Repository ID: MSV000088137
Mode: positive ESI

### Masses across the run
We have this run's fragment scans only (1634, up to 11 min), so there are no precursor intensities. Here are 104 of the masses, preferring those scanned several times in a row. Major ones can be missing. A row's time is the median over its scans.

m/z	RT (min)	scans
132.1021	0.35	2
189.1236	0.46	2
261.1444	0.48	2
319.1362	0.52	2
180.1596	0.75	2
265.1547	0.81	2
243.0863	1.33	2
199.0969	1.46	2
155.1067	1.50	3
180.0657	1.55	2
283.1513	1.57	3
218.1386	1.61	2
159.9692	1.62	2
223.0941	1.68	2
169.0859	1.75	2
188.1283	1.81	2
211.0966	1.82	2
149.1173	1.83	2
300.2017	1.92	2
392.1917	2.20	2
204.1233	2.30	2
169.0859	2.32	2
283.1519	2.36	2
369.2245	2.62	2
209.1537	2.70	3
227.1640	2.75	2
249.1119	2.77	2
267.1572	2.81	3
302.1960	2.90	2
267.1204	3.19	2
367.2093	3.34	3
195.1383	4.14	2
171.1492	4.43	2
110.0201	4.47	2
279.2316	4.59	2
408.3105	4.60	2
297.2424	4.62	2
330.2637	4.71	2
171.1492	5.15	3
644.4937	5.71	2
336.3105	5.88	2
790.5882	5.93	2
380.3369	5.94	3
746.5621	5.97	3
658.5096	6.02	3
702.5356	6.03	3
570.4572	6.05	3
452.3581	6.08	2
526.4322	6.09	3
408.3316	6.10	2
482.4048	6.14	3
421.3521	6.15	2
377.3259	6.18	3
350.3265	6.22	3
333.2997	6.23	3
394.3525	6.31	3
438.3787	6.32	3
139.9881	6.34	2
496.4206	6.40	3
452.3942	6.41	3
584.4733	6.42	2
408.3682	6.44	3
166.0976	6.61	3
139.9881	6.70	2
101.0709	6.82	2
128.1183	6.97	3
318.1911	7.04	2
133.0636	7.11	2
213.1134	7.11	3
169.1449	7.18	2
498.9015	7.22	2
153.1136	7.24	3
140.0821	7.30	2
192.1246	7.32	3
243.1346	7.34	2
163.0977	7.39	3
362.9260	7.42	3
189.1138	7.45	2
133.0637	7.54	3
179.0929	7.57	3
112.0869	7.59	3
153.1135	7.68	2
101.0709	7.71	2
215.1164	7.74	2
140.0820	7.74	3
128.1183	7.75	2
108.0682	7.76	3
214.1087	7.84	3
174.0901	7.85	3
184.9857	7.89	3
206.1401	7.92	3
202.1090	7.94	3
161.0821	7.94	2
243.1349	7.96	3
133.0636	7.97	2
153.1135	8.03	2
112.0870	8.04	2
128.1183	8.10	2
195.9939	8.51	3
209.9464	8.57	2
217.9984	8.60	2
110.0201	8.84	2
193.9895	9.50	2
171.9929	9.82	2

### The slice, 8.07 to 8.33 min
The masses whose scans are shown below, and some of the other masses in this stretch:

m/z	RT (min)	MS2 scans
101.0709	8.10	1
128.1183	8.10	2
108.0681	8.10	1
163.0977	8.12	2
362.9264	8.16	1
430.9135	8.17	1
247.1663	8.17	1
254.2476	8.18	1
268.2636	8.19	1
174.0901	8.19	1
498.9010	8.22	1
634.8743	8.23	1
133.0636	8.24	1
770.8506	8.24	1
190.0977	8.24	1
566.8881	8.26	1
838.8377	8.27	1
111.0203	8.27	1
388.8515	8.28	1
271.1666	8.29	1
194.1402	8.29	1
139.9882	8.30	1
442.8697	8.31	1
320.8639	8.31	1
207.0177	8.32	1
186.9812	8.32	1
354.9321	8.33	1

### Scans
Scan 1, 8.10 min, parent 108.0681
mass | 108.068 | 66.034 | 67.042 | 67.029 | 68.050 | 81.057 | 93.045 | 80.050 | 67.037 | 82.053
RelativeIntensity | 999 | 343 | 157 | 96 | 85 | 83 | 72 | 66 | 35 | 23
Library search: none. Formula: undetermined. Mass differences fit HCN to 81.057. Low-mass fragments fit 93.045 C5H5N2+, 80.050 C5H6N+, 68.050 C4H6N+, 67.029 C3H3N2+, 66.034 C4H4N+.

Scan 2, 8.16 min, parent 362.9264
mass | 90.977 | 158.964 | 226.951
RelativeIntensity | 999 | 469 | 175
Likely salt cluster ion.

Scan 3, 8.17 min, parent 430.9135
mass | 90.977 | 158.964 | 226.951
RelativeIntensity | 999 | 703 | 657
Likely salt cluster ion.

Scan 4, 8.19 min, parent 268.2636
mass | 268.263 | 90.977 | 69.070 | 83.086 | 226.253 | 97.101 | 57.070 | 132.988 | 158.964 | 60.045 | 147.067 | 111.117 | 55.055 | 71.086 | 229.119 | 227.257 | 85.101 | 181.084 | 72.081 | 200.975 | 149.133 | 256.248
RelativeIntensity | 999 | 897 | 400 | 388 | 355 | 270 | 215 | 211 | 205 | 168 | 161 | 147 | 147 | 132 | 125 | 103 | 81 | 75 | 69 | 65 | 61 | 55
Ion formula probably C17H34NO+.
Assigned peaks:
- 55.055 = C4H7+
- 57.070 = C4H9+
- 60.045 = C2H6NO+
- 69.070 = C5H9+
- 71.086 = C5H11+
- 72.081 = C4H10N+
- 83.086 = C6H11+
- 85.101 = C6H13+
- 97.101 = C7H13+
- 111.117 = C8H15+
- 226.253 = C15H32N+ (C2H2O lost)
- 268.263 = precursor
Candidates for C17H33NO [M+H]+, with the chance of each:
- N-[(E)-pentadec-2-enyl]acetamide, CCCCCCCCCCCCC=CCNC(C)=O: 20%
- not listed: 80%

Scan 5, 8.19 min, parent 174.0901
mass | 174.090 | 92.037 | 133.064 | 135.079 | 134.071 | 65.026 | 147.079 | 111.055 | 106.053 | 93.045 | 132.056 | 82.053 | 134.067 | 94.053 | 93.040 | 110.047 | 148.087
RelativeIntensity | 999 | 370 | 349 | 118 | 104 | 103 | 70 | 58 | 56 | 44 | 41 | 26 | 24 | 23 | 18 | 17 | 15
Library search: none. Formula: undetermined. Mass differences fit HCN to 147.079. Low-mass fragments fit 134.071 C7H8N3+, 132.056 C7H6N3+.

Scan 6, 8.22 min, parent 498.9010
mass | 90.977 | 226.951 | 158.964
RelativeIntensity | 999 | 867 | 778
Likely salt cluster ion.

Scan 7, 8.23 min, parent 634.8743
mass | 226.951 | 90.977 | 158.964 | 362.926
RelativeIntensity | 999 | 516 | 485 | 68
Likely salt cluster ion.

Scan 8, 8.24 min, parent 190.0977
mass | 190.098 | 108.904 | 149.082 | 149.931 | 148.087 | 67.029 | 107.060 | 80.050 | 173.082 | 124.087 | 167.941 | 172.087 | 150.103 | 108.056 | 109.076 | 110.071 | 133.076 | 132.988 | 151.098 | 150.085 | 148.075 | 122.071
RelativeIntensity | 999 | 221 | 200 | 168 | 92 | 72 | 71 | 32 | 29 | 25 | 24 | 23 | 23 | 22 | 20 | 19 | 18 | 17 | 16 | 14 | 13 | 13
Ion formula probably C10H12N3O+. The call may need more than this one scan.

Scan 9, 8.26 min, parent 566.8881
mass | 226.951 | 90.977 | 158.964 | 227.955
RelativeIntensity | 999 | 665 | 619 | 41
Likely salt cluster ion.

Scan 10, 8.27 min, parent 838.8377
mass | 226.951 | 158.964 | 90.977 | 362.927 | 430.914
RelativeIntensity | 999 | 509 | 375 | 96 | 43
Likely salt cluster ion. A better scan would help confirm this.

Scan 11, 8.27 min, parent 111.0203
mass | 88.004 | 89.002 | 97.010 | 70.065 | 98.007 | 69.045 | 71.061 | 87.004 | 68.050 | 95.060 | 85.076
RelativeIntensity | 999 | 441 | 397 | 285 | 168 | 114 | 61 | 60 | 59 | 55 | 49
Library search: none. Formula: undetermined.

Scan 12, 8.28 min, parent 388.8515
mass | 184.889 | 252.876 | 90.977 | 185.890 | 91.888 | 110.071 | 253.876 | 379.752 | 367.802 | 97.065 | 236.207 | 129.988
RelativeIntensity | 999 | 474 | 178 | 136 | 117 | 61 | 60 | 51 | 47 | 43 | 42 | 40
Likely inorganic or metal-containing ion.

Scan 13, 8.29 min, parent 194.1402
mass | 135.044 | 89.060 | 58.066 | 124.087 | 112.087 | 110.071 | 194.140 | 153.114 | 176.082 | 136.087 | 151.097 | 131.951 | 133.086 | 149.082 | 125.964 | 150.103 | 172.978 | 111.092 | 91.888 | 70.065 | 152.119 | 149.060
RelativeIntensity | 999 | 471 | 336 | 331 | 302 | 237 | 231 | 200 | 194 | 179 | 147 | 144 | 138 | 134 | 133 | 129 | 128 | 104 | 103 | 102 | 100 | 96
The ion is C9H16N5+. A better scan would help confirm this.

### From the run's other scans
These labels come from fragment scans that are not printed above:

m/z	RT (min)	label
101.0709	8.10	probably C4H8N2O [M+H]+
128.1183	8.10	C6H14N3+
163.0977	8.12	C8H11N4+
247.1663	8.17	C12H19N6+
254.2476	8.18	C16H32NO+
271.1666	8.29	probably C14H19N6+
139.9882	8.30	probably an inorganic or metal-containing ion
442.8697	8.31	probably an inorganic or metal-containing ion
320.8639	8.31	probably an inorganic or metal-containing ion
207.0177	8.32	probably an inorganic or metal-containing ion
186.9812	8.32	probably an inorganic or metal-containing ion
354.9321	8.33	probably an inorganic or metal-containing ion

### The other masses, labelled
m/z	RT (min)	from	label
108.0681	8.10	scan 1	unlabelled
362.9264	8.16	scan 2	probably a salt cluster ion
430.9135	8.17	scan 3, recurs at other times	probably a salt cluster ion (perhaps background, or a peak's tail)
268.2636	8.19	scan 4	tentatively C17H34NO+
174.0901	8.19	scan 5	unlabelled
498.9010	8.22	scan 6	probably a salt cluster ion
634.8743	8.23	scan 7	probably a salt cluster ion
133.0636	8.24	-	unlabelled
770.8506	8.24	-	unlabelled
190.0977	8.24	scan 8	tentatively C10H12N3O+
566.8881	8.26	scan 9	probably a salt cluster ion
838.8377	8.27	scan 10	probably a salt cluster ion
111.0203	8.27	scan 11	unlabelled
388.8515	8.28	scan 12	probably an inorganic or metal-containing ion
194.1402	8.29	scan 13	probably C9H16N5+